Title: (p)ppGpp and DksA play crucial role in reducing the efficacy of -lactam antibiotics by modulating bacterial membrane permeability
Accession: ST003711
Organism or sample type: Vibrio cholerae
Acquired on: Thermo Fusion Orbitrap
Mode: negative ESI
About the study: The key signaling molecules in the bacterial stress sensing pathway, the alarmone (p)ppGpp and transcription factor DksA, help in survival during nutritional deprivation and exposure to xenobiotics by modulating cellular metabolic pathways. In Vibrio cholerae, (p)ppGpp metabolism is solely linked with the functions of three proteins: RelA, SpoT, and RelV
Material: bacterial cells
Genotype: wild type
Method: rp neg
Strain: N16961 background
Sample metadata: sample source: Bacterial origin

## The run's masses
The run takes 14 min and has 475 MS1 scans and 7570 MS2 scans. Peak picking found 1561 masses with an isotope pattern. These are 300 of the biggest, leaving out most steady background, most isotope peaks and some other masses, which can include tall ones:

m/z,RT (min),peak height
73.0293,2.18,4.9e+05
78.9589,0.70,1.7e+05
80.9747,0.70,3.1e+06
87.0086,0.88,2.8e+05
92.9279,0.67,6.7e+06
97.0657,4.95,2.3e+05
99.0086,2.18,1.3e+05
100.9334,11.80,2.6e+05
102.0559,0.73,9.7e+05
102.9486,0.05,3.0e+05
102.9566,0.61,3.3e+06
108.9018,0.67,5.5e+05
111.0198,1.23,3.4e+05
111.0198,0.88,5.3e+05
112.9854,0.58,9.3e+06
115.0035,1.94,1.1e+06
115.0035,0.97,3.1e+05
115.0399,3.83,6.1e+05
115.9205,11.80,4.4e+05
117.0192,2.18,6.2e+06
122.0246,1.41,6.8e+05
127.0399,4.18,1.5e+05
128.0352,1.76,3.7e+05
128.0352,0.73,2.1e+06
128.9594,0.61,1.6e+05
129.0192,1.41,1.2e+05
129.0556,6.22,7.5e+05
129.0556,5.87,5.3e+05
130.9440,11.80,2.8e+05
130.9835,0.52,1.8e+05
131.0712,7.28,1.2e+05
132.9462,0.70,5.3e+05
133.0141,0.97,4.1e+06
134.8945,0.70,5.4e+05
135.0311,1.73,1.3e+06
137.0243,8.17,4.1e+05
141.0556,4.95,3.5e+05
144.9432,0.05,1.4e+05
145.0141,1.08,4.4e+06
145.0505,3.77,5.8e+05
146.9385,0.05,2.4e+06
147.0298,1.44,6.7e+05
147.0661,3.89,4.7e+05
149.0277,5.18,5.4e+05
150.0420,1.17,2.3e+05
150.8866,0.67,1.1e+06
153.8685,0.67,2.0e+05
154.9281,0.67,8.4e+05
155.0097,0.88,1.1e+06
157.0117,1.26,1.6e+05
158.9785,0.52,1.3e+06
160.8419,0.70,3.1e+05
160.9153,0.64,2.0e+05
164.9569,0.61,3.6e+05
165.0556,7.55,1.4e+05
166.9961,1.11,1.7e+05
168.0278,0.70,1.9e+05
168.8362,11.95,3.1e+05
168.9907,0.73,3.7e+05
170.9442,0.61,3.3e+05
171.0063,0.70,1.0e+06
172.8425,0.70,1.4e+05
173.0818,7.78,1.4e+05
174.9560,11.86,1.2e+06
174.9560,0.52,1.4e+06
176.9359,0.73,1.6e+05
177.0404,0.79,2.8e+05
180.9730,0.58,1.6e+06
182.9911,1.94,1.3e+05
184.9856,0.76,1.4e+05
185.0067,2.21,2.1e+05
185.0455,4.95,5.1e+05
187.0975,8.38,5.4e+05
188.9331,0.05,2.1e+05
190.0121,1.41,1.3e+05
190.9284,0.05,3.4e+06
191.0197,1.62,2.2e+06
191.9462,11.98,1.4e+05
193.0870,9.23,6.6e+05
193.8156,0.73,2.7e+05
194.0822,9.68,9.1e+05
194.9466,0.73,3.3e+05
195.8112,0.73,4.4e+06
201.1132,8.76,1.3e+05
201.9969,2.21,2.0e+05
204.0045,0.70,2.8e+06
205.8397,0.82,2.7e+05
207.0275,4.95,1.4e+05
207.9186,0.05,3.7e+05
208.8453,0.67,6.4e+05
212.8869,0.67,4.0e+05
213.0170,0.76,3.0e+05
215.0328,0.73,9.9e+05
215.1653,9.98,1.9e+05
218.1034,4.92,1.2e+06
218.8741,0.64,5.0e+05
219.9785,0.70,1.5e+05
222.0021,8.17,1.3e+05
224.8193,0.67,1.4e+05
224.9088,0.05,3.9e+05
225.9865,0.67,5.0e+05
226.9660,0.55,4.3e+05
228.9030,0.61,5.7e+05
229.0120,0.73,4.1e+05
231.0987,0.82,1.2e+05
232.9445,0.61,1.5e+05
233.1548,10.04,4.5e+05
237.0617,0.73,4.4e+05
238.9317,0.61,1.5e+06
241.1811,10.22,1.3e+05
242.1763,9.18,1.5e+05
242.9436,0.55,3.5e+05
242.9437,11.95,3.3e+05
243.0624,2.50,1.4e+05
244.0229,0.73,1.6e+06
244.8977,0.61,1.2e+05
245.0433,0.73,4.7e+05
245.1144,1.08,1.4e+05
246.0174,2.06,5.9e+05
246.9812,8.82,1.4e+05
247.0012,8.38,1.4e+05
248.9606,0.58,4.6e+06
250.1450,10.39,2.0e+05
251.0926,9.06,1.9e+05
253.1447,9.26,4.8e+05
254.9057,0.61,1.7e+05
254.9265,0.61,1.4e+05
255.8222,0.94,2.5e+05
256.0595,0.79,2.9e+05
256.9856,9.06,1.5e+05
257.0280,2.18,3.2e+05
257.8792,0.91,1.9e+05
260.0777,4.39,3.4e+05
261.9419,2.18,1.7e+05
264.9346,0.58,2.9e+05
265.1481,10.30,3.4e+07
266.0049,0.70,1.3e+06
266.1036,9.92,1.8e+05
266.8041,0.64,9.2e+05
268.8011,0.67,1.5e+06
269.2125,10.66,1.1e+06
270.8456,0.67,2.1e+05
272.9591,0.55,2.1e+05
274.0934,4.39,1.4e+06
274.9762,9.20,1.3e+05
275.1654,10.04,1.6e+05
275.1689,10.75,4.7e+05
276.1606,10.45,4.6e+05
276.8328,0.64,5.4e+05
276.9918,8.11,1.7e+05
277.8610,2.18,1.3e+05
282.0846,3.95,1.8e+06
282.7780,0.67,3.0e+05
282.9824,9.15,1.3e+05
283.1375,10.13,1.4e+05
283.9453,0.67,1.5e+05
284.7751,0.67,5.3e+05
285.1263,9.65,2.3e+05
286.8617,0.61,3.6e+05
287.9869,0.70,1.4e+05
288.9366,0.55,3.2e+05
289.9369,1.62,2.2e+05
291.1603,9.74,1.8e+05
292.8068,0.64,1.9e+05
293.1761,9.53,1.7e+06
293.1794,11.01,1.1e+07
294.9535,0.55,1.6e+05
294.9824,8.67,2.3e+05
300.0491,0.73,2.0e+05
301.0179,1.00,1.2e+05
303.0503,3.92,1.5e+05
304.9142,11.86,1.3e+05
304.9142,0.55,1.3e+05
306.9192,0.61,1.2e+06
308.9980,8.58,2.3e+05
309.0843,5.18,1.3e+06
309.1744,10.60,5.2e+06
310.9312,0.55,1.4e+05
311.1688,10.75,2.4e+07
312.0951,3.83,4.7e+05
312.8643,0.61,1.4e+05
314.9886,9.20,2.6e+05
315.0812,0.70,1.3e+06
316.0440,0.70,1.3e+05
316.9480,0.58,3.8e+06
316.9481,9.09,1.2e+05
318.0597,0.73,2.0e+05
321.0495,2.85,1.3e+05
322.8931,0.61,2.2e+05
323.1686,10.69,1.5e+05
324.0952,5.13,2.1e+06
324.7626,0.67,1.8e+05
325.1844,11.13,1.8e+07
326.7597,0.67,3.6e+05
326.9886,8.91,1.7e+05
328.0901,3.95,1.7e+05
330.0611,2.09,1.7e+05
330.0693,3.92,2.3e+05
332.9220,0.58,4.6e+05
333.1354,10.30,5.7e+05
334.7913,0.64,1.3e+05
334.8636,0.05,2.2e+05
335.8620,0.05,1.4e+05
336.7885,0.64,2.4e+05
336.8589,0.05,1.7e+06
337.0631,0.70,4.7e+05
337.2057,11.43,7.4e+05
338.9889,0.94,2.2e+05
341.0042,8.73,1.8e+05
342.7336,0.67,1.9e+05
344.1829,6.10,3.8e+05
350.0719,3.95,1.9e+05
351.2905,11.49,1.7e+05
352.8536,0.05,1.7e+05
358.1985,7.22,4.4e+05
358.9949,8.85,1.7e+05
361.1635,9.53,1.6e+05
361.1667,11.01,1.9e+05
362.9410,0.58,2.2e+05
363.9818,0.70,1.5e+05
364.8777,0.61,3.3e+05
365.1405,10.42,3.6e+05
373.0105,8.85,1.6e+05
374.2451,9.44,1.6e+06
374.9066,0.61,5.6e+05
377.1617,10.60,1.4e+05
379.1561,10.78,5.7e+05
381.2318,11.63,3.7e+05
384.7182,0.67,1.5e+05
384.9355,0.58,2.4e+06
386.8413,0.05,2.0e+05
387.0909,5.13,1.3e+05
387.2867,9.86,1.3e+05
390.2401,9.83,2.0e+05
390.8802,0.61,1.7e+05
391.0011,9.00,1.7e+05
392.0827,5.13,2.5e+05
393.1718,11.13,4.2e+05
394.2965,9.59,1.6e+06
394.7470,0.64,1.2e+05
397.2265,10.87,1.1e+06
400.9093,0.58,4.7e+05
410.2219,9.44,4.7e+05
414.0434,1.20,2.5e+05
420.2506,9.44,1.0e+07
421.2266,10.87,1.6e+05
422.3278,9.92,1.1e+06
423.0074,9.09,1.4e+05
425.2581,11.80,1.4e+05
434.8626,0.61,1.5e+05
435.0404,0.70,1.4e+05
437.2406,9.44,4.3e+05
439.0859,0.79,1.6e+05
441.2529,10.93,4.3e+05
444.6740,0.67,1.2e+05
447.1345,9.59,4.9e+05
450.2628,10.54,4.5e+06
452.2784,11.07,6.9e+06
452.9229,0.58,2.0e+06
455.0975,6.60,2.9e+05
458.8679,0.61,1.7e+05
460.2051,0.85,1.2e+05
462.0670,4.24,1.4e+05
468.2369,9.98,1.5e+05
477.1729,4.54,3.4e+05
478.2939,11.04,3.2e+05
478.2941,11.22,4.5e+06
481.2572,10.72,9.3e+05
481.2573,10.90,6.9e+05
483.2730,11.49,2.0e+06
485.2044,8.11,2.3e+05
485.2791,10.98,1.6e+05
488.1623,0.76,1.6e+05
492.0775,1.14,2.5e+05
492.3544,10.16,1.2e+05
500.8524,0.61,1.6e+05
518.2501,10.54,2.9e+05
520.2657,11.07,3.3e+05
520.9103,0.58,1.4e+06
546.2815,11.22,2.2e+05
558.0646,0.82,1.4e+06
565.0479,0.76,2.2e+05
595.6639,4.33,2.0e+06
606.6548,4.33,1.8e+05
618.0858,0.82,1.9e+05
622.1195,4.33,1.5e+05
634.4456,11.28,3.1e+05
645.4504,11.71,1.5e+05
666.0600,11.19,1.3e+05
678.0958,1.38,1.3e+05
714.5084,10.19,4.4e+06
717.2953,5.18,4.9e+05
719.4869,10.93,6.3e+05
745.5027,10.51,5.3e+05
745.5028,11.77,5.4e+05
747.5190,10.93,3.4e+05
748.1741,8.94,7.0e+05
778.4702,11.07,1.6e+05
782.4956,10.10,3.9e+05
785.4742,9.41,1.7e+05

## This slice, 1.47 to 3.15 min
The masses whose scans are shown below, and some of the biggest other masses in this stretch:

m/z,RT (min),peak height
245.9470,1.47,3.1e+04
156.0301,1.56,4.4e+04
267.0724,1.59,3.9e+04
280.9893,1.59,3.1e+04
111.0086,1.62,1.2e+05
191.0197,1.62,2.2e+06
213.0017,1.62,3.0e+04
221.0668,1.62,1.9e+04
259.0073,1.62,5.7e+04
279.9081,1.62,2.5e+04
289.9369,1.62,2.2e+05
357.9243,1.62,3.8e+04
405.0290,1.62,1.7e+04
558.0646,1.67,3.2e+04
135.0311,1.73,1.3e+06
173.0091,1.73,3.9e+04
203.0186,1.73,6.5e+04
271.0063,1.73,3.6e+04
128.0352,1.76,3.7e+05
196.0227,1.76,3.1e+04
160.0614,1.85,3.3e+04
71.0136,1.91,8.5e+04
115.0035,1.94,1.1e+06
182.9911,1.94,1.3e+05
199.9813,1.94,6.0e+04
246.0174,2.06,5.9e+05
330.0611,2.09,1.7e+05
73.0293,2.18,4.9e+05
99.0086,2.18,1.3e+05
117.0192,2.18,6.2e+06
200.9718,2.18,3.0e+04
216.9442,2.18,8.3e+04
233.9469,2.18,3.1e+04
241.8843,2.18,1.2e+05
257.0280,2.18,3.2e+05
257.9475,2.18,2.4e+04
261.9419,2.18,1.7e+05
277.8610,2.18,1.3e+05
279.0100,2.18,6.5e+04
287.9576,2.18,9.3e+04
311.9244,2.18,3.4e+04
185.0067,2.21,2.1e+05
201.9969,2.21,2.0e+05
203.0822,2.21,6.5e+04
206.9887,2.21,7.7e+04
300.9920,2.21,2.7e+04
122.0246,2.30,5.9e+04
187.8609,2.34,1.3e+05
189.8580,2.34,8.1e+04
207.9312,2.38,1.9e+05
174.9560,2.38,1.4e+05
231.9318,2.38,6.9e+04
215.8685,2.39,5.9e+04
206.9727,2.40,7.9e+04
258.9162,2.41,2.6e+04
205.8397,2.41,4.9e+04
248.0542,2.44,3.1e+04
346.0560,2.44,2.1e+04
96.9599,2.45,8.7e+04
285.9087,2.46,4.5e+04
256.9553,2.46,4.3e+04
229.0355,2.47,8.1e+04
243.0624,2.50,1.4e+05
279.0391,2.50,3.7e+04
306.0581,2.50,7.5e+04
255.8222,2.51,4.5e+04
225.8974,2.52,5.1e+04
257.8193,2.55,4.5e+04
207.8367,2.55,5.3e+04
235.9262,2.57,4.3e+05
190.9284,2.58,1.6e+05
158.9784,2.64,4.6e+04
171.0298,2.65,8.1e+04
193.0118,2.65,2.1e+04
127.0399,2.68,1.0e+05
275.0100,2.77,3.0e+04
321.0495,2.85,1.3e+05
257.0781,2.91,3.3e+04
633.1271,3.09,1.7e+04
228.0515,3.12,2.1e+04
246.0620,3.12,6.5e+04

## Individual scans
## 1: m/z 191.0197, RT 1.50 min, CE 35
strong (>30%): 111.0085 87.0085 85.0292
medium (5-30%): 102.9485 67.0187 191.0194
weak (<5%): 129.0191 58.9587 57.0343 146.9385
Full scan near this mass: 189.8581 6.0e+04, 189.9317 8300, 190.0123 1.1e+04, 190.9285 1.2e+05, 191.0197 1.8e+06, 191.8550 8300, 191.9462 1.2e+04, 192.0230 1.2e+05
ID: Neutral formula C6H8O7 ([M-H]-); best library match Citric acid, SMILES O=C(O)CC(O)(CC(=O)O)C(=O)O. (Organic acids and derivatives / Carboxylic acids and derivatives).
Peak formulas, by exact mass:
191.0194 C6H7O7- (precursor)
129.0191 C5H5O4- loss of CH2O3
111.0085 C5H3O3- loss of CH4O4
87.0085 C3H3O3- loss of C3H4O4
85.0292 C4H5O2- loss of C2H2O5
67.0187 C4H3O- loss of C2H4O6
57.0343 C3H5O- loss of C3H2O6

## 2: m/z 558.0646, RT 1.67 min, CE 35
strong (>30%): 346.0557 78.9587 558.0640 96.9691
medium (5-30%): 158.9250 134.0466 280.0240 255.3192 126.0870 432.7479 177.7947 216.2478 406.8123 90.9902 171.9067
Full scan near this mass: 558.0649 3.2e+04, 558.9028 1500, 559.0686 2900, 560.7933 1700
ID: [M-H]- of C15H23N5O14P2: Adenosine 5'-diphosphoribose, Nc1ncnc2c1ncn2C1OC(COP(=O)(O)OP(=O)(O)OCC2OC(O)C(O)C2O)C(O)C1O, or an isomer much like it. (p = 0.97). Likely class: Purine nucleotides.
Peak formulas, by exact mass:
558.0640 C15H22N5O14P2- (precursor)
346.0557 C10H13N5O7P-
96.9691 H2O4P-
78.9587 O3P-

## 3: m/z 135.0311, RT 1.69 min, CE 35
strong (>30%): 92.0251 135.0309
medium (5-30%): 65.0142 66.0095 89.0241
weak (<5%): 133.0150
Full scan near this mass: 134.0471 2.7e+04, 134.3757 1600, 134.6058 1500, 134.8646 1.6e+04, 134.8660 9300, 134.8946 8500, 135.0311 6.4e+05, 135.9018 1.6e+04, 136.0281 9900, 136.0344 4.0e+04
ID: The ion is C5H3N4O-. (p = 1.00).
Peak formulas, by exact mass:
135.0309 C5H3N4O- (precursor)
92.0251 C4H2N3- loss of HNCO
65.0142 C3HN2- loss of C2H2N2O

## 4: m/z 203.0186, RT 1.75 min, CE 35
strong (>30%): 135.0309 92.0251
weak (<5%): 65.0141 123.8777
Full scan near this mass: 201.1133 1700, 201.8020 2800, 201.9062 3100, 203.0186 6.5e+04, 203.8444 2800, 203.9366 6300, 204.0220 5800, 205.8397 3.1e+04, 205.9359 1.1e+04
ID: C6H4N4NaO3-; most likely C5H4N4O as [M-H+HCOONa]-. No structure assigned. (p = 0.93). Likely class: Imidazopyrimidines. Another ion of the same compound would help confirm this.
Peak formulas, by exact mass:
135.0309 C5H3N4O- loss of CHNaO2
92.0251 C4H2N3- loss of C2H2NNaO3
65.0141 C3HN2- loss of C3H3N2NaO3

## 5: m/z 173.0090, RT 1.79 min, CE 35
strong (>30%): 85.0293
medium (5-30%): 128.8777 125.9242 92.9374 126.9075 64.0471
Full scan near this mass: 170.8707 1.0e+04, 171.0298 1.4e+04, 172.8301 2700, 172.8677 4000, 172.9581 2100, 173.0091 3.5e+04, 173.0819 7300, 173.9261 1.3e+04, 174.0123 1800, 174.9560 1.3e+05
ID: C6H5O6-; most likely C6H6O6 as [M-H]-. No structure assigned. (p = 0.95). Likely class: Carboxylic acids and derivatives.
Possible structures for C6H6O6 [M-H]- (probability):
Aconitic acid, O=C(O)C=C(CC(=O)O)C(=O)O, p=0.48
[(1E,3E)-4-carboxyoxybuta-1,3-dienyl] hydrogen carbonate, O=C(O)OC=CC=COC(=O)O, p=0.04
not listed, p=0.48
Peak formulas, by exact mass:
85.0293 C4H5O2- loss of C2O4

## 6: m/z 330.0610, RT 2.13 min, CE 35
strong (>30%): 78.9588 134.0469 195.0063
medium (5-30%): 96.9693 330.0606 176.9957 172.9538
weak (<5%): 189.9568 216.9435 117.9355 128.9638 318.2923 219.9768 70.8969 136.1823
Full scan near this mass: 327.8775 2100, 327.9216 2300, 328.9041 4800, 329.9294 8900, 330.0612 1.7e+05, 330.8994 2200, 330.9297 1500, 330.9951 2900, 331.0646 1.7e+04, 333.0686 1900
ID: C10H14N5O6P, seen as [M-H]-. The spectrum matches Deoxyadenosine monophosphate, c12ncnc(N)c1ncn2C1CC(O)C(COP(=O)(O)O)O1 (MSI level 2).
Peak formulas, by exact mass:
330.0606 C10H13N5O6P- (precursor)
195.0063 C5H8O6P- loss of C5H5N5
176.9957 C5H6O5P- loss of C5H7N5O
134.0469 C5H4N5- deprotonated adenine
96.9693 H2O4P- dihydrogen phosphate
78.9588 O3P- metaphosphate

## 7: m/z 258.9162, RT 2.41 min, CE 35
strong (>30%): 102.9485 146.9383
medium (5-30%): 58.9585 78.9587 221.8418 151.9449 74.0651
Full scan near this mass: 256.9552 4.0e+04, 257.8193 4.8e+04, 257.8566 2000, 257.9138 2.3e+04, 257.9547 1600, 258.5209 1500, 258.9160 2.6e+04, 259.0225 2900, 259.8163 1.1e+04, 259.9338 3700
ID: Likely inorganic or metal-containing ion. (p = 0.80)

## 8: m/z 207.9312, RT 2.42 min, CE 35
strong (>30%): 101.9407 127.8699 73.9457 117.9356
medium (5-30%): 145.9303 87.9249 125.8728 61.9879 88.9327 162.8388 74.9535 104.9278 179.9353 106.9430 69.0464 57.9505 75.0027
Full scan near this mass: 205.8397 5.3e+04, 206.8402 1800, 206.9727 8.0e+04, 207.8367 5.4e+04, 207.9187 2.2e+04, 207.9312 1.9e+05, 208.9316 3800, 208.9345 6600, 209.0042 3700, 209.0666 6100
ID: Likely inorganic or metal-containing ion. (p = 0.80)

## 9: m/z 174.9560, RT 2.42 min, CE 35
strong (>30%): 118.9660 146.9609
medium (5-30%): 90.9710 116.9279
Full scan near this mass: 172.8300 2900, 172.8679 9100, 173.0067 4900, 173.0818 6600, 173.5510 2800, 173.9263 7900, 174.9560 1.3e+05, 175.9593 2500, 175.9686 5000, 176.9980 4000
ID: Reads as calcium adduct ion (CaC3H3O6-). (p = 0.89)

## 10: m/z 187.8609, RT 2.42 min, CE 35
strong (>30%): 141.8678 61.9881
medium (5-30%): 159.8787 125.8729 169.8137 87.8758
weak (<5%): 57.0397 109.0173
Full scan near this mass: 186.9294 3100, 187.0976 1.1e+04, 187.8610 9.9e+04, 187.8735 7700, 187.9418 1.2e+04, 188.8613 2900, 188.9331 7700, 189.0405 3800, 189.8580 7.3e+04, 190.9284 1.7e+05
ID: Likely inorganic or metal-containing ion. A better scan would help confirm this. (p = 0.78)

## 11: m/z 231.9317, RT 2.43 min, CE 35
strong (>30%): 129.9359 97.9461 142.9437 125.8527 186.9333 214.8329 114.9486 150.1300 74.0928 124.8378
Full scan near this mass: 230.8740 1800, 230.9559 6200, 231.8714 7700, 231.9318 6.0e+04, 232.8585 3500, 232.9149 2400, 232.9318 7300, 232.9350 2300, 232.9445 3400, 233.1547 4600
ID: Likely inorganic or metal-containing ion. (p = 0.65)

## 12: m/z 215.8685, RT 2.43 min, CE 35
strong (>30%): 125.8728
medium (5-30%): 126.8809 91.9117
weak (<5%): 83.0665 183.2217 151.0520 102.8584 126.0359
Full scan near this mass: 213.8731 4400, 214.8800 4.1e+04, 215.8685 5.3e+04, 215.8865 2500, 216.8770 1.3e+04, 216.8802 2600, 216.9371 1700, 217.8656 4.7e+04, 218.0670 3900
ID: Likely inorganic or metal-containing ion. (p = 0.80)

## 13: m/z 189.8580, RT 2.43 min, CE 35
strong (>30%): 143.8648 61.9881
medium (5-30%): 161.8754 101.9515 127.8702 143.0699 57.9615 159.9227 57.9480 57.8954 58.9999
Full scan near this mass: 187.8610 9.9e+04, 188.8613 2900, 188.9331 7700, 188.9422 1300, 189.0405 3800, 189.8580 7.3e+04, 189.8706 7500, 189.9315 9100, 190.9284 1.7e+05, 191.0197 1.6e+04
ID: Likely inorganic or metal-containing ion. (p = 0.80)

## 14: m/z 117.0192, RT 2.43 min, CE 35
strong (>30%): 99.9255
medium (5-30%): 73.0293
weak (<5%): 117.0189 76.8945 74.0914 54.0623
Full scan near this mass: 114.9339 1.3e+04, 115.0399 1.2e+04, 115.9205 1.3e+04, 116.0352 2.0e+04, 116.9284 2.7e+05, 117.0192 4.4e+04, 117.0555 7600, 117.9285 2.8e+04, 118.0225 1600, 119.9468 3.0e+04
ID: Likely inorganic or metal-containing ion. (p = 0.65) The spectrum may be mixed.

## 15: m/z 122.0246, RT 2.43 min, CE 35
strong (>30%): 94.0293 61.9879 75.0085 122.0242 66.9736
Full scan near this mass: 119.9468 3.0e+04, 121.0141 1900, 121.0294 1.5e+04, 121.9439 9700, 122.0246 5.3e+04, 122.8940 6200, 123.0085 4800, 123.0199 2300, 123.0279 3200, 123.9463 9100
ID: Tentative composition C6H4NO2-. A better scan would help confirm this. Some main peaks are unassigned, so the spectrum may be mixed.

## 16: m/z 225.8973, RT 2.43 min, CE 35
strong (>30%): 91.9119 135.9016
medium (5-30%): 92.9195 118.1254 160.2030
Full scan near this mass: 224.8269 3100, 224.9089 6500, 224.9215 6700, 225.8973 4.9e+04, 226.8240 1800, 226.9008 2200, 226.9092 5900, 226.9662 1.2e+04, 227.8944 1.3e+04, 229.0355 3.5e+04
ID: Likely inorganic or metal-containing ion. (p = 0.80)

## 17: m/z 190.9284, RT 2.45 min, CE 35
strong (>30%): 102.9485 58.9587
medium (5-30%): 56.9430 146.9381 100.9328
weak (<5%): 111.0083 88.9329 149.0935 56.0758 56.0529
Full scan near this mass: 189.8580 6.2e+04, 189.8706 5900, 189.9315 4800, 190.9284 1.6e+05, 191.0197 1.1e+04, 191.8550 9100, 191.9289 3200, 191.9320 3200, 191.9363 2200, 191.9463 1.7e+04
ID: Likely inorganic or metal-containing ion. (p = 0.80)

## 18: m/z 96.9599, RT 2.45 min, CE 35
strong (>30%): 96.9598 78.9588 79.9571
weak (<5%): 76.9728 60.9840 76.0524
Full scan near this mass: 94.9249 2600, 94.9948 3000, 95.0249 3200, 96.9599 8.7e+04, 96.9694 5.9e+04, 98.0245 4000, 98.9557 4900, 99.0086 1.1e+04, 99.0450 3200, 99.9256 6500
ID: Likely inorganic or metal-containing ion. A better scan would help confirm this. (p = 0.78)

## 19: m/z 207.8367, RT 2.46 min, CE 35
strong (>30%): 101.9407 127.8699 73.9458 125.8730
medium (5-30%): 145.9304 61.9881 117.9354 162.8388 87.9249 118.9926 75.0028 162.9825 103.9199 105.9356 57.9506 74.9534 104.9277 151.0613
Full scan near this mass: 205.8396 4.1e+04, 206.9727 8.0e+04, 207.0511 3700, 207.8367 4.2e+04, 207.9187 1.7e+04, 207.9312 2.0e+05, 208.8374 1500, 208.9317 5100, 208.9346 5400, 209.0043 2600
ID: Likely inorganic or metal-containing ion. (p = 0.80) The spectrum may be mixed.

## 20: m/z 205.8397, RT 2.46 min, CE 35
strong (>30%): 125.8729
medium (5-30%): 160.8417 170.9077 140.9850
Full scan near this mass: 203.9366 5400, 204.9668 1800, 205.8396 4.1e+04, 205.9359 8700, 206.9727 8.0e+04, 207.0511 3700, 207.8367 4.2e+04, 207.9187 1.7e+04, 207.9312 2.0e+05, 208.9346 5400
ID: Likely inorganic or metal-containing ion. (p = 0.65)

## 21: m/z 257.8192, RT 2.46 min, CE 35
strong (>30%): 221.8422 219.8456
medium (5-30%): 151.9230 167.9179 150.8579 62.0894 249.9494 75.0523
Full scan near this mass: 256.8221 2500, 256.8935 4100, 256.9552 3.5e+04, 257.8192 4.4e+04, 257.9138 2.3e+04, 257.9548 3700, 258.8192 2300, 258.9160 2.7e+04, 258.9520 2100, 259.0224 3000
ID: Likely inorganic or metal-containing ion. (p = 0.80)

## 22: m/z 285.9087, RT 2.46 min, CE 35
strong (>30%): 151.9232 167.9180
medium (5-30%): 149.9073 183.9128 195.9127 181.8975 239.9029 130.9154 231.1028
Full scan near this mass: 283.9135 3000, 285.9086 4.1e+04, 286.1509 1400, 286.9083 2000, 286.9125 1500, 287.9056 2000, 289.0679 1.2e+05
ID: Likely inorganic or metal-containing ion. (p = 0.80)

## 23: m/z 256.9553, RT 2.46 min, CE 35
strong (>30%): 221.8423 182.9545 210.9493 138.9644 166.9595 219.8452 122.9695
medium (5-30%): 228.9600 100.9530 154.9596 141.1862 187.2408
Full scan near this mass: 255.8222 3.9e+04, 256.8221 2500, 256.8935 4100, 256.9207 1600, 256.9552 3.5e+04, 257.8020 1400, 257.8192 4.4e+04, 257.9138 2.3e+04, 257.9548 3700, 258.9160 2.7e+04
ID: Likely inorganic or metal-containing ion. (p = 0.80)

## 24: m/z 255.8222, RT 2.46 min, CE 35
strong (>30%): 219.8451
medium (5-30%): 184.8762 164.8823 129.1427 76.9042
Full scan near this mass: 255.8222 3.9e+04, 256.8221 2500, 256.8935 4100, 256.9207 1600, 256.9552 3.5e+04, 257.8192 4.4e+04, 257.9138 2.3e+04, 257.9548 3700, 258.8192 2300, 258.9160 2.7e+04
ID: Likely inorganic or metal-containing ion. (p = 0.65)

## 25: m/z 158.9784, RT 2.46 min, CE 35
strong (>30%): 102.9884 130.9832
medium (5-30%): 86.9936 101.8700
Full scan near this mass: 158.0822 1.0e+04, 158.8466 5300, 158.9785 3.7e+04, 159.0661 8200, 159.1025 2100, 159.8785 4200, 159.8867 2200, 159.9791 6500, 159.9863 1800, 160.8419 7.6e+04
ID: Reads as magnesium adduct ion (MgC3H3O6-). (p = 0.86)

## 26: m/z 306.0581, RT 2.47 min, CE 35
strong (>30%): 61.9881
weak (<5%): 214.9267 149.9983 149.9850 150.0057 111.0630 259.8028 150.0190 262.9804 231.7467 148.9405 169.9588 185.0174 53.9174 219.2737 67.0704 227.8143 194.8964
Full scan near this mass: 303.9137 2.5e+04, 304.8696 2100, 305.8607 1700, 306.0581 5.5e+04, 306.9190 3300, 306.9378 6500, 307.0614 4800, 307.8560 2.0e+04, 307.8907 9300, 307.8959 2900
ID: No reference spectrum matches. Ranked ion formulas (unconfirmed): C9H12N3O9-, score 0.49.

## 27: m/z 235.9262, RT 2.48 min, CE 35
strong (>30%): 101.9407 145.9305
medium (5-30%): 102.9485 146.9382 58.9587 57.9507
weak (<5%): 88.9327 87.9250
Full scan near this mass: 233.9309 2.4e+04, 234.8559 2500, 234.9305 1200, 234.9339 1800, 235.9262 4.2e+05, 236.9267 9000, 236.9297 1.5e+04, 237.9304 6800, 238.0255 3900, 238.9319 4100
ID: Likely inorganic or metal-containing ion. (p = 0.80)

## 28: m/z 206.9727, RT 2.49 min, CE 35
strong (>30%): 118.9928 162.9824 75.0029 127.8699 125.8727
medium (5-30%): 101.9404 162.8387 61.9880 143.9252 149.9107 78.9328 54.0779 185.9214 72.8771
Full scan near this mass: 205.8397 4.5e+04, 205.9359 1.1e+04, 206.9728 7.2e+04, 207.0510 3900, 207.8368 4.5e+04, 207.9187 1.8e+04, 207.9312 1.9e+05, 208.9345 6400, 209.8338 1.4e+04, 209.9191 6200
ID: Likely inorganic or metal-containing ion. (p = 0.80)

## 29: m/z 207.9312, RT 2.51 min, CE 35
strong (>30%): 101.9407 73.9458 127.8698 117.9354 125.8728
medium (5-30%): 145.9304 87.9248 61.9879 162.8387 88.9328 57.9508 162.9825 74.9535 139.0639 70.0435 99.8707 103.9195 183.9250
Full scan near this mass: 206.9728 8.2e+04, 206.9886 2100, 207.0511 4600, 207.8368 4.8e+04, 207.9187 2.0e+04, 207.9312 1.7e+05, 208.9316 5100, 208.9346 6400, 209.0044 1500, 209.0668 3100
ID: Likely inorganic or metal-containing ion. (p = 0.80)

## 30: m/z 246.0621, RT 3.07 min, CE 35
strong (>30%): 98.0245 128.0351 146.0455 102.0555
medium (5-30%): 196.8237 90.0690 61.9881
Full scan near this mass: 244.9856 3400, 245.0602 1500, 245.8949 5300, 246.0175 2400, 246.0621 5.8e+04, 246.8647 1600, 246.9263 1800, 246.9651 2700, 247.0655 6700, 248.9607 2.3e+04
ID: Likely N(2)-Succinylglutamate, O=C(O)CCC(=O)NC(CCC(=O)O)C(=O)O (C9H13NO7, [M-H]-). (p = 0.71). Likely class: Carboxylic acids and derivatives.
Possible structures for C9H13NO7 [M-H]- (probability):
N(2)-Succinylglutamate, O=C(O)CCC(=O)NC(CCC(=O)O)C(=O)O, p=0.71
not listed, p=0.29
Peak formulas, by exact mass:
146.0455 C5H8NO4- loss of C4H4O3
128.0351 C5H6NO3- loss of C4H6O4
102.0555 C4H8NO2- loss of C5H4O5
98.0245 C4H4NO2- loss of C5H8O5

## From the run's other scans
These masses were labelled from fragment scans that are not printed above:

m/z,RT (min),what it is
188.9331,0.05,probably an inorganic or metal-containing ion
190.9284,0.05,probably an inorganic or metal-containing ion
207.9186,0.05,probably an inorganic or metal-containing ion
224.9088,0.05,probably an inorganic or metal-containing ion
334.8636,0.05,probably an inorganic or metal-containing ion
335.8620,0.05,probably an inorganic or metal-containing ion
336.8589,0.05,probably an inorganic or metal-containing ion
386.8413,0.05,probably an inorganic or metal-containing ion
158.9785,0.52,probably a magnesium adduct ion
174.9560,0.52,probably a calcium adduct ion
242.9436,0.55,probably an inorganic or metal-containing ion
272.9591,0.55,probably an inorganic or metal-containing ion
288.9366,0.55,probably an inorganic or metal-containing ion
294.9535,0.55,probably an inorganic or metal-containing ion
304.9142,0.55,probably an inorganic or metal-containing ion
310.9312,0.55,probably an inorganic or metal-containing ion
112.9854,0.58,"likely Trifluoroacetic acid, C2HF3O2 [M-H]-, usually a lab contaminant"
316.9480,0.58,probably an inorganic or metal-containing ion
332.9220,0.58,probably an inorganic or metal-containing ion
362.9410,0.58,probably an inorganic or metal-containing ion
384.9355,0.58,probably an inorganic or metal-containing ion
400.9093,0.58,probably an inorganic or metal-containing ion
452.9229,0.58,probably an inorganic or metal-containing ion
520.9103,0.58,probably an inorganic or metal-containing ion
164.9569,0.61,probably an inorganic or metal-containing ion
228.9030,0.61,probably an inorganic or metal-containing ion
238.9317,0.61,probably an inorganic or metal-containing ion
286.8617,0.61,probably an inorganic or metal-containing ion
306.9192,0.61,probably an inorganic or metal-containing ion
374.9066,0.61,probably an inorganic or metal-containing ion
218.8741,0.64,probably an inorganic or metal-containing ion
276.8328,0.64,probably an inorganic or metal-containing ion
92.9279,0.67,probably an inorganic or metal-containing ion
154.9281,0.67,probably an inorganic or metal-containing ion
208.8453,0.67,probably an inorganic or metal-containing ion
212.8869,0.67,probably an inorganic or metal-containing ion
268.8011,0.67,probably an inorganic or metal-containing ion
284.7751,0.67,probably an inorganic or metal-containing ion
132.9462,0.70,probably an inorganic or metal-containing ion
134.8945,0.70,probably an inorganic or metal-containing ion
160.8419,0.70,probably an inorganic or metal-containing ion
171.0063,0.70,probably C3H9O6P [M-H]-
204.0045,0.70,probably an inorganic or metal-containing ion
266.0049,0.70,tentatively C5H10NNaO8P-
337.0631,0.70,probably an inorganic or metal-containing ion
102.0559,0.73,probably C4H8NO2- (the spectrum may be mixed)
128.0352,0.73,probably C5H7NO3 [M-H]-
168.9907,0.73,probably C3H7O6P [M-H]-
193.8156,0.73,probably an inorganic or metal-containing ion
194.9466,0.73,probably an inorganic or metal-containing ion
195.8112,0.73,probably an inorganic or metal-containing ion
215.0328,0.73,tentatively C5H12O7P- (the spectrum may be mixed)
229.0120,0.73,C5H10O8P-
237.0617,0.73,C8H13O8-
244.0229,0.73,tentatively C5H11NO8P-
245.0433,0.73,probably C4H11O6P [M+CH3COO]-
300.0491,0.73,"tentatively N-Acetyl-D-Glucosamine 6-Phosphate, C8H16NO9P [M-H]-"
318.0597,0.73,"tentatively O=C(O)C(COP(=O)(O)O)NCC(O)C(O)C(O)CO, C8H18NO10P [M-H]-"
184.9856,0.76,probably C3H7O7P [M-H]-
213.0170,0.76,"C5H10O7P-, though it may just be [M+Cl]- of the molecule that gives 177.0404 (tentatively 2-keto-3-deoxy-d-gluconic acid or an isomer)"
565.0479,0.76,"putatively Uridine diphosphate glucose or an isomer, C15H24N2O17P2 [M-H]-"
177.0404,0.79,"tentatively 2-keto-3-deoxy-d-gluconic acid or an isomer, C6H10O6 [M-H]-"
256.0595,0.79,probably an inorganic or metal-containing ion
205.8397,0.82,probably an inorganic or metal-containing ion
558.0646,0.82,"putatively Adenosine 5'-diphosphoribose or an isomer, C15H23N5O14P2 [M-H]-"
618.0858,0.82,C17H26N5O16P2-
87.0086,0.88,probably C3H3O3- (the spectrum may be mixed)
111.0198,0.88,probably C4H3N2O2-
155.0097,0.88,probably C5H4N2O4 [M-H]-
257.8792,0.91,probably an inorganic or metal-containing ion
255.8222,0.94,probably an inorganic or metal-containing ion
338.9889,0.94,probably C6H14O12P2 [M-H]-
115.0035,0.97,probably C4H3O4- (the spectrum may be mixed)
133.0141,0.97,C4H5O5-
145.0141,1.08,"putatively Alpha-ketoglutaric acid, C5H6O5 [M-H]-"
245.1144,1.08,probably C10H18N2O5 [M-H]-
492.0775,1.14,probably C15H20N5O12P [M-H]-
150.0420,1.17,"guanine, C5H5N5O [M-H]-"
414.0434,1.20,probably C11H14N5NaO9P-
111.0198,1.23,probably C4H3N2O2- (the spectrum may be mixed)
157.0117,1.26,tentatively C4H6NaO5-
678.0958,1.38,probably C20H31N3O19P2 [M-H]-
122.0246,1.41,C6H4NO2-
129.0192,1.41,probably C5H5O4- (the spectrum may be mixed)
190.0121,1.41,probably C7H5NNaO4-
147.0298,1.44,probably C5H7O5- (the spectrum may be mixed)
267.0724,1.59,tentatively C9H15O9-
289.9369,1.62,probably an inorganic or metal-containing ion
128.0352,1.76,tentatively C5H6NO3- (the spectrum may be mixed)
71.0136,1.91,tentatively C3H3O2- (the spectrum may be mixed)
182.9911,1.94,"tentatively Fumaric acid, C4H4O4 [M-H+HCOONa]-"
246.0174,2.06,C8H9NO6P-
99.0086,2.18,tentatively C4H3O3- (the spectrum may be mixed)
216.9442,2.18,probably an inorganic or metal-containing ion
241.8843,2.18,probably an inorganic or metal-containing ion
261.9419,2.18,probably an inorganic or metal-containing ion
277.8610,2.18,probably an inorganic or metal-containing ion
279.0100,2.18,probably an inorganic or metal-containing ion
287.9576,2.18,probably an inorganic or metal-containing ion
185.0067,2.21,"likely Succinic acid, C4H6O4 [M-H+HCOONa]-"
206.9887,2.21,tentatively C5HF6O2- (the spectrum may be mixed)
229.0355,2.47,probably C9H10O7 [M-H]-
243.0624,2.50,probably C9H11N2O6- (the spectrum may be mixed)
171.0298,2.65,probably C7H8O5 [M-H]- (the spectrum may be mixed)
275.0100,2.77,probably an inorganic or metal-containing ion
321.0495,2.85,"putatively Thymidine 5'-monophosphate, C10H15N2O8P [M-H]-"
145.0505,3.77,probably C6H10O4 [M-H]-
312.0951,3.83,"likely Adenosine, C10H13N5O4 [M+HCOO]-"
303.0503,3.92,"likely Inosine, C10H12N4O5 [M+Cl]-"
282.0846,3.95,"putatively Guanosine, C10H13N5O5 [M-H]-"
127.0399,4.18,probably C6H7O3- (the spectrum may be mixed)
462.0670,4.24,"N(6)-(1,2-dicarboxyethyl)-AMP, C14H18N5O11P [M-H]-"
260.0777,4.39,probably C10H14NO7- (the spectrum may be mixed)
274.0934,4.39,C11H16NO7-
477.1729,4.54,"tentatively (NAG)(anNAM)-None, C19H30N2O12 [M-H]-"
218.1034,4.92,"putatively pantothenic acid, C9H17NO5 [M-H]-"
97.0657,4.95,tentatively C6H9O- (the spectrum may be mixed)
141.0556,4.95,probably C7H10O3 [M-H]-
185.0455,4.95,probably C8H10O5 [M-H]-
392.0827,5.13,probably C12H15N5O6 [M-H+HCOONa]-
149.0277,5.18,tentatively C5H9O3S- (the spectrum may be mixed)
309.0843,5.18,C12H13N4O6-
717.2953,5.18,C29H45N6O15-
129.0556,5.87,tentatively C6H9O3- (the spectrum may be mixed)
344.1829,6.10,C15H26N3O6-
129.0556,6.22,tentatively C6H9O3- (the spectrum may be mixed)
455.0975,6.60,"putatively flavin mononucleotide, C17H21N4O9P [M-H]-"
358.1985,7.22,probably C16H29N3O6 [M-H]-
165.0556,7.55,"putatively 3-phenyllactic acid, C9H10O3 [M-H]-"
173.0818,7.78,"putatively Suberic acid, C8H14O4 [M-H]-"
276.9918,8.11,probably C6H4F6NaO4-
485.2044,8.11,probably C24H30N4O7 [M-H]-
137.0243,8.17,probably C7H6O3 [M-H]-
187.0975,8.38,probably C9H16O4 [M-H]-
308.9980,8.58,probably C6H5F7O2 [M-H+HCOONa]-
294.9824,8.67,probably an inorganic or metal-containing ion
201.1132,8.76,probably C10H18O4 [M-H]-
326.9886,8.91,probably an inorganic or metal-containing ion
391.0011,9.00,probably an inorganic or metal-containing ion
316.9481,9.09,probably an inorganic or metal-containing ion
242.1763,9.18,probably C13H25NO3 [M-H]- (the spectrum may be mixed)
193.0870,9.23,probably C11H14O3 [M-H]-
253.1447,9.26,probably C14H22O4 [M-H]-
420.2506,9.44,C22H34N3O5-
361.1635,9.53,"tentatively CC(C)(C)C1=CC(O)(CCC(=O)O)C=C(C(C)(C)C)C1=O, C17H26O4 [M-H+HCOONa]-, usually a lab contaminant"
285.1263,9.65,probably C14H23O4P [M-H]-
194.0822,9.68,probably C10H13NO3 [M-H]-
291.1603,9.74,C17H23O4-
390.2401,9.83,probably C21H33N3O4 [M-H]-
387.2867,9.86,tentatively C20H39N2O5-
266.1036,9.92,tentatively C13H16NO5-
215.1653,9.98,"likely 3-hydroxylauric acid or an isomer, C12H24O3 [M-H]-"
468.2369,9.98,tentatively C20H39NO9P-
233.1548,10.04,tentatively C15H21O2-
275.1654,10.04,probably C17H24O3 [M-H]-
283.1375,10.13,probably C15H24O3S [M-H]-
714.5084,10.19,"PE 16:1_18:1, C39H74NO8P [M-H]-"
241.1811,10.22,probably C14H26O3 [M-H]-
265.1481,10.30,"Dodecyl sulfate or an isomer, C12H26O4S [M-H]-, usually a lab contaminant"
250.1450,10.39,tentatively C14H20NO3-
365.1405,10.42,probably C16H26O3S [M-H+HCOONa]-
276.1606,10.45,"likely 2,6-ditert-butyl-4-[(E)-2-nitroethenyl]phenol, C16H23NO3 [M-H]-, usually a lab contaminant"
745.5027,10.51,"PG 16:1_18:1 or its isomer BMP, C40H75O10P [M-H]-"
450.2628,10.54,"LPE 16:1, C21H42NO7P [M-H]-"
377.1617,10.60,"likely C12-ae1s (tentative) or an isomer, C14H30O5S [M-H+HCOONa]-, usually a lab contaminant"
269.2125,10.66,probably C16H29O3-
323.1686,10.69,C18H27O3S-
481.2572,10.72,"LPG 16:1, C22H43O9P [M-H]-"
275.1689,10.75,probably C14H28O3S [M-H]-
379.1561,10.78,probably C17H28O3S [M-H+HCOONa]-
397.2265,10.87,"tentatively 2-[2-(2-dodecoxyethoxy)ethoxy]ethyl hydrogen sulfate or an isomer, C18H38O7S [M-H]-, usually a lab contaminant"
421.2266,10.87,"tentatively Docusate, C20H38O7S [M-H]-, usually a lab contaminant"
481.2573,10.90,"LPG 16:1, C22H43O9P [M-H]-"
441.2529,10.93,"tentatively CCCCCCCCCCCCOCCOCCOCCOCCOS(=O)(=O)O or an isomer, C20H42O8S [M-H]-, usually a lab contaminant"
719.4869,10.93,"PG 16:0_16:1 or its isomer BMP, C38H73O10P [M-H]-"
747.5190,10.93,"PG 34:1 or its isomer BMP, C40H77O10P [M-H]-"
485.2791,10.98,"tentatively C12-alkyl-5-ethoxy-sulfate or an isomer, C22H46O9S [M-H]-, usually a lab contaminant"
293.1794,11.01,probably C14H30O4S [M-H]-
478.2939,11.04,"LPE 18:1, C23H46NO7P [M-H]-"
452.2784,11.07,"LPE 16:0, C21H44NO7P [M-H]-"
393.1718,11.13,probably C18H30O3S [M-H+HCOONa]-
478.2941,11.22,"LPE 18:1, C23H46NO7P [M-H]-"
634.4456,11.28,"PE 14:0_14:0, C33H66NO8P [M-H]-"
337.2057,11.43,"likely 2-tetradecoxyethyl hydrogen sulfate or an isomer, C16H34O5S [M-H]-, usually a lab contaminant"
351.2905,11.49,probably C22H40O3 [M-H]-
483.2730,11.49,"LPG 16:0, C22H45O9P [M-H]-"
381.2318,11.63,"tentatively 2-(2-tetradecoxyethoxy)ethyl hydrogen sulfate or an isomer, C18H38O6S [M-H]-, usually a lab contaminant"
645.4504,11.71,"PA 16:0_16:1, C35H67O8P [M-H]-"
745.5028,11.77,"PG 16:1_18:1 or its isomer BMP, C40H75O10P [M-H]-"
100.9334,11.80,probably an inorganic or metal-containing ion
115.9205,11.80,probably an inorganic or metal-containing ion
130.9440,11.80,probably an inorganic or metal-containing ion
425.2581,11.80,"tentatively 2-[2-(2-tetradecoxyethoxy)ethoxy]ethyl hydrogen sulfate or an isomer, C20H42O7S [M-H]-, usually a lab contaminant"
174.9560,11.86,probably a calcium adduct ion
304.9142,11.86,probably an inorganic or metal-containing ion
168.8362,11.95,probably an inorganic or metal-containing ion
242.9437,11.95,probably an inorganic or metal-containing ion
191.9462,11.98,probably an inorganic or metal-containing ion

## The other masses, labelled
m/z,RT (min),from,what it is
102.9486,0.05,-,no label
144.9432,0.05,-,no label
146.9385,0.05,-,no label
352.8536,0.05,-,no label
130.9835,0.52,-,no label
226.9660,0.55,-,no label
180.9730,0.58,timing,"probably [M-H+HCOONa]- of the molecule that gives 112.9854 (likely Trifluoroacetic acid), usually a lab contaminant"
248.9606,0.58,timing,"probably [2M+Na-2H]- of the molecule that gives 112.9854 (likely Trifluoroacetic acid), usually a lab contaminant"
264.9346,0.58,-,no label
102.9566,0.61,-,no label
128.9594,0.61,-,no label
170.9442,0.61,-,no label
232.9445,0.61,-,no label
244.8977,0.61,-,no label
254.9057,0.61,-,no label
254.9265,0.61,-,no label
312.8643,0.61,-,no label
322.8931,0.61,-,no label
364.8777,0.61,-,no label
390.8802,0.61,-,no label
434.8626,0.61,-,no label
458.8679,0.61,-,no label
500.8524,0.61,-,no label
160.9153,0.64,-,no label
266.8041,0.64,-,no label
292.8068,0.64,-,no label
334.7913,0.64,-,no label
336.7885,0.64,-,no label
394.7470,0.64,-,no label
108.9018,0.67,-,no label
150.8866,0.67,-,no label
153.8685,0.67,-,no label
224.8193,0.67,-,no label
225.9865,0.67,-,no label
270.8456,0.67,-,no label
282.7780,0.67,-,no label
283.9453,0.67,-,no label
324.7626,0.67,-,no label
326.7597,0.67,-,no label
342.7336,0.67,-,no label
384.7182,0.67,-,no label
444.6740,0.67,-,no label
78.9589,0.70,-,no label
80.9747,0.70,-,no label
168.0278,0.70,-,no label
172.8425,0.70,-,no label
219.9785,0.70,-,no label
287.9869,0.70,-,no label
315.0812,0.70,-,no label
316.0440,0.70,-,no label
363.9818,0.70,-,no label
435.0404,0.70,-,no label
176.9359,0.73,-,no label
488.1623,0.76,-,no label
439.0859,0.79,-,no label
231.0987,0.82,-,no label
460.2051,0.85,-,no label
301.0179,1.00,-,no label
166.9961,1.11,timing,probably [M+Na-2H]- of the molecule that gives 145.0141 (putatively Alpha-ketoglutaric acid)
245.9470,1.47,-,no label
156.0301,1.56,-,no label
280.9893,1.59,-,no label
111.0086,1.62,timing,probably an in-source fragment of the molecule that gives 191.0197 (putatively Citric acid)
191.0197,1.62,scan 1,"putatively Citric acid, C6H8O7 [M-H]-"
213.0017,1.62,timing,probably [M+Na-2H]- of the molecule that gives 191.0197 (putatively Citric acid)
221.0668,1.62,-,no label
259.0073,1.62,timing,probably [M-H+HCOONa]- of the molecule that gives 191.0197 (putatively Citric acid)
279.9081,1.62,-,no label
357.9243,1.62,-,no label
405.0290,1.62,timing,probably [2M+Na-2H]- of the molecule that gives 191.0197 (putatively Citric acid)
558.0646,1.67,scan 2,"Adenosine 5'-diphosphoribose or an isomer, C15H23N5O14P2 [M-H]-"
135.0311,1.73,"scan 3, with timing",probably [M-H]- of the molecule that gives 203.0186 (C5H4N4O)
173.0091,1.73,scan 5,probably C6H6O6 [M-H]-
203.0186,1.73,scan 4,probably C5H4N4O [M-H+HCOONa]-
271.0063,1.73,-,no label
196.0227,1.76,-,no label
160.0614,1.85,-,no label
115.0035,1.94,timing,probably [M-H]- of the molecule that gives 182.9911 (tentatively Fumaric acid)
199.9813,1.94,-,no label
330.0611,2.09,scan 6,"putatively Deoxyadenosine monophosphate, C10H14N5O6P [M-H]-"
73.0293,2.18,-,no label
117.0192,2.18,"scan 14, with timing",probably [M-H]- of the molecule that gives 185.0067 (likely Succinic acid)
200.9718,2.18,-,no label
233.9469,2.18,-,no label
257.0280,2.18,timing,probably [2M+Na-2H]- of the molecule that gives 185.0067 (likely Succinic acid)
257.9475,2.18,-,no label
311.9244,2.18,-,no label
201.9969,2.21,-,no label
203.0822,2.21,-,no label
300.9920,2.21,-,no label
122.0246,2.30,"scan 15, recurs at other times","tentatively C6H4NO2- (the spectrum may be mixed) (perhaps background, or a peak's tail)"
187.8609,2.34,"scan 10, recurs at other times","probably an inorganic or metal-containing ion (perhaps background, or a peak's tail)"
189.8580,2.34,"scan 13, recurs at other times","probably an inorganic or metal-containing ion (perhaps background, or a peak's tail)"
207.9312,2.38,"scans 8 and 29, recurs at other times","probably an inorganic or metal-containing ion (perhaps background, or a peak's tail)"
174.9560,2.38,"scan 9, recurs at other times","probably a calcium adduct ion (perhaps background, or a peak's tail)"
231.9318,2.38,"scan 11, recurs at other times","probably an inorganic or metal-containing ion (perhaps background, or a peak's tail)"
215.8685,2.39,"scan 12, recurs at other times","probably an inorganic or metal-containing ion (perhaps background, or a peak's tail)"
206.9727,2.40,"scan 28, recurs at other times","probably an inorganic or metal-containing ion (perhaps background, or a peak's tail)"
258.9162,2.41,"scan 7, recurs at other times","probably an inorganic or metal-containing ion (perhaps background, or a peak's tail)"
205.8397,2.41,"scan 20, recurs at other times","probably an inorganic or metal-containing ion (perhaps background, or a peak's tail)"
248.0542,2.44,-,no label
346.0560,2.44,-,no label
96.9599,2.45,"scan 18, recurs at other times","probably an inorganic or metal-containing ion (perhaps background, or a peak's tail)"
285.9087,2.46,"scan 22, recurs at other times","probably an inorganic or metal-containing ion (perhaps background, or a peak's tail)"
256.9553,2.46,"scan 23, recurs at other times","probably an inorganic or metal-containing ion (perhaps background, or a peak's tail)"
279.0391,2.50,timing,probably [M+Cl]- of the molecule that gives 243.0624 (C9H12N2O6)
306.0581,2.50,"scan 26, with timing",probably [M+NO3]- of the molecule that gives 243.0624 (C9H12N2O6)
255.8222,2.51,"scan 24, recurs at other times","probably an inorganic or metal-containing ion (perhaps background, or a peak's tail)"
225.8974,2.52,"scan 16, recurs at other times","probably an inorganic or metal-containing ion (perhaps background, or a peak's tail)"
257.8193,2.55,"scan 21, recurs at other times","probably an inorganic or metal-containing ion (perhaps background, or a peak's tail)"
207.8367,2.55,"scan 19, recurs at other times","probably an inorganic or metal-containing ion (perhaps background, or a peak's tail)"
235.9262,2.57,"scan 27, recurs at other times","probably an inorganic or metal-containing ion (perhaps background, or a peak's tail)"
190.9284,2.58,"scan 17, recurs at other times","probably an inorganic or metal-containing ion (perhaps background, or a peak's tail)"
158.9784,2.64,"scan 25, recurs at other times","probably a magnesium adduct ion (perhaps background, or a peak's tail)"
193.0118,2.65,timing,probably [M+Na-2H]- of the molecule that gives 171.0298 (C7H8O5)
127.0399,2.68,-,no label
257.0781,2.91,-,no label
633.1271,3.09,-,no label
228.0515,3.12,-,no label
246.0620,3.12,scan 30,"likely N(2)-Succinylglutamate, C9H13NO7 [M-H]-"
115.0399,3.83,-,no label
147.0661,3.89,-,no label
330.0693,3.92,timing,probably [M+NO3]- of the molecule that gives 303.0503 (likely Inosine)
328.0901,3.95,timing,probably [M+HCOO]- of the molecule that gives 282.0846 (putatively Guanosine)
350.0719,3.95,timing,probably [M-H+HCOONa]- of the molecule that gives 282.0846 (putatively Guanosine)
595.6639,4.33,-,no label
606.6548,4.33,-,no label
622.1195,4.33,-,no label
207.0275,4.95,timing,probably [M+Na-2H]- of the molecule that gives 185.0455 (C8H10O5)
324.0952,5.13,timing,probably [M-H]- of the molecule that gives 392.0827 (C12H15N5O6)
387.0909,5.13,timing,probably [M+NO3]- of the molecule that gives 392.0827 (C12H15N5O6)
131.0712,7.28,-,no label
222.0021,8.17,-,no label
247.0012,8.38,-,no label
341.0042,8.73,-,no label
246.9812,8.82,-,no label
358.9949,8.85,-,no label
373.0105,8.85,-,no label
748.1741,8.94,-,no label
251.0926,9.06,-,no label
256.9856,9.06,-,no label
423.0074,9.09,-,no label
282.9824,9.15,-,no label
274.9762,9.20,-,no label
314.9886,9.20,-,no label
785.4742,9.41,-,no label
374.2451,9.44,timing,probably [M-H]- of the molecule that gives 420.2506 (C21H33N3O3)
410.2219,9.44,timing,probably [M+Cl]- of the molecule that gives 420.2506 (C21H33N3O3)
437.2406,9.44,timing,probably [M+NO3]- of the molecule that gives 420.2506 (C21H33N3O3)
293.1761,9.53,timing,"probably [M-H]- of the molecule that gives 361.1635 (tentatively CC(C)(C)C1=CC(O)(CCC(=O)O)C=C(C(C)(C)C)C1=O), usually a lab contaminant"
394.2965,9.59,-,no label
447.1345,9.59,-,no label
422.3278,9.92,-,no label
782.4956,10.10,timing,probably [M-H+HCOONa]- of the molecule that gives 714.5084 (PE 16:1_18:1)
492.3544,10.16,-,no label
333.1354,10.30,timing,"probably [M-H+HCOONa]- of the molecule that gives 265.1481 (Dodecyl sulfate or an isomer), usually a lab contaminant"
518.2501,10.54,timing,probably [M-H+HCOONa]- of the molecule that gives 450.2628 (LPE 16:1)
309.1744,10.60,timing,"probably [M-H]- of the molecule that gives 377.1617 (likely C12-ae1s (tentative) or an isomer), usually a lab contaminant"
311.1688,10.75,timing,probably [M-H]- of the molecule that gives 379.1561 (C17H28O3S)
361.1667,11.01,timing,probably [M-H+HCOONa]- of the molecule that gives 293.1794 (C14H30O4S)
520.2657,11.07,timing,probably [M-H+HCOONa]- of the molecule that gives 452.2784 (LPE 16:0)
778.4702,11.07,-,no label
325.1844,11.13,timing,probably [M-H]- of the molecule that gives 393.1718 (C18H30O3S)
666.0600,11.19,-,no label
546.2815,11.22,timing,probably [M-H+HCOONa]- of the molecule that gives 478.2941 (LPE 18:1)

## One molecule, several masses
- At 0.58 min, 3 masses probably come from one molecule, likely Trifluoroacetic acid (C2HF3O2), usually a lab contaminant: 112.9854 [M-H]-, 180.9730 [M-H+HCOONa]- and 248.9606 [2M+Na-2H]-.
- At 1.08 min, 2 masses probably come from one molecule, putatively Alpha-ketoglutaric acid (C5H6O5): 145.0141 [M-H]- and 166.9961 [M+Na-2H]-.
- At 1.62 min, 5 masses probably come from one molecule, putatively Citric acid (C6H8O7): 191.0197 [M-H]-, 213.0017 [M+Na-2H]-, 259.0073 [M-H+HCOONa]-, 405.0290 [2M+Na-2H]- and 111.0086 fragment.
- At 1.73 min, 2 masses probably come from one molecule, C5H4N4O: 203.0186 [M-H+HCOONa]- and 135.0311 [M-H]-.
- At 1.94 min, 2 masses probably come from one molecule, tentatively Fumaric acid (C4H4O4): 182.9911 [M-H+HCOONa]- and 115.0035 [M-H]-.
- At 2.21 min, 3 masses probably come from one molecule, likely Succinic acid (C4H6O4): 185.0067 [M-H+HCOONa]-, 117.0192 [M-H]- and 257.0280 [2M+Na-2H]-.
- At 2.50 min, 3 masses probably come from one molecule, C9H12N2O6: 243.0624 [M-H]-, 279.0391 [M+Cl]- and 306.0581 [M+NO3]-.
- At 2.65 min, 2 masses probably come from one molecule, C7H8O5: 171.0298 [M-H]- and 193.0118 [M+Na-2H]-.
- At 3.92 min, 2 masses probably come from one molecule, likely Inosine (C10H12N4O5): 303.0503 [M+Cl]- and 330.0693 [M+NO3]-.
- At 3.95 min, 3 masses probably come from one molecule, putatively Guanosine (C10H13N5O5): 282.0846 [M-H]-, 328.0901 [M+HCOO]- and 350.0719 [M-H+HCOONa]-.
- At 4.95 min, 2 masses probably come from one molecule, C8H10O5: 185.0455 [M-H]- and 207.0275 [M+Na-2H]-.
- At 5.13 min, 3 masses probably come from one molecule, C12H15N5O6: 392.0827 [M-H+HCOONa]-, 324.0952 [M-H]- and 387.0909 [M+NO3]-.
- At 9.44 min, 4 masses probably come from one molecule, C21H33N3O3: 420.2506 [M+HCOO]-, 374.2451 [M-H]-, 410.2219 [M+Cl]- and 437.2406 [M+NO3]-.
- At 9.53 min, 2 masses probably come from one molecule, tentatively CC(C)(C)C1=CC(O)(CCC(=O)O)C=C(C(C)(C)C)C1=O (C17H26O4), usually a lab contaminant: 361.1635 [M-H+HCOONa]- and 293.1761 [M-H]-.
- At 10.19 min, 2 masses probably come from one molecule, PE 16:1_18:1 (C39H74NO8P): 714.5084 [M-H]- and 782.4956 [M-H+HCOONa]-.
- At 10.30 min, 2 masses probably come from one molecule, Dodecyl sulfate or an isomer (C12H26O4S), usually a lab contaminant: 265.1481 [M-H]- and 333.1354 [M-H+HCOONa]-.
- At 10.54 min, 2 masses probably come from one molecule, LPE 16:1 (C21H42NO7P): 450.2628 [M-H]- and 518.2501 [M-H+HCOONa]-.
- At 10.60 min, 2 masses probably come from one molecule, likely C12-ae1s (tentative) or an isomer (C14H30O5S), usually a lab contaminant: 377.1617 [M-H+HCOONa]- and 309.1744 [M-H]-.
- At 10.78 min, 2 masses probably come from one molecule, C17H28O3S: 379.1561 [M-H+HCOONa]- and 311.1688 [M-H]-.
- At 11.01 min, 2 masses probably come from one molecule, C14H30O4S: 293.1794 [M-H]- and 361.1667 [M-H+HCOONa]-.
- At 11.07 min, 2 masses probably come from one molecule, LPE 16:0 (C21H44NO7P): 452.2784 [M-H]- and 520.2657 [M-H+HCOONa]-.
- At 11.13 min, 2 masses probably come from one molecule, C18H30O3S: 393.1718 [M-H+HCOONa]- and 325.1844 [M-H]-.
- At 11.22 min, 2 masses probably come from one molecule, LPE 18:1 (C23H46NO7P): 478.2941 [M-H]- and 546.2815 [M-H+HCOONa]-.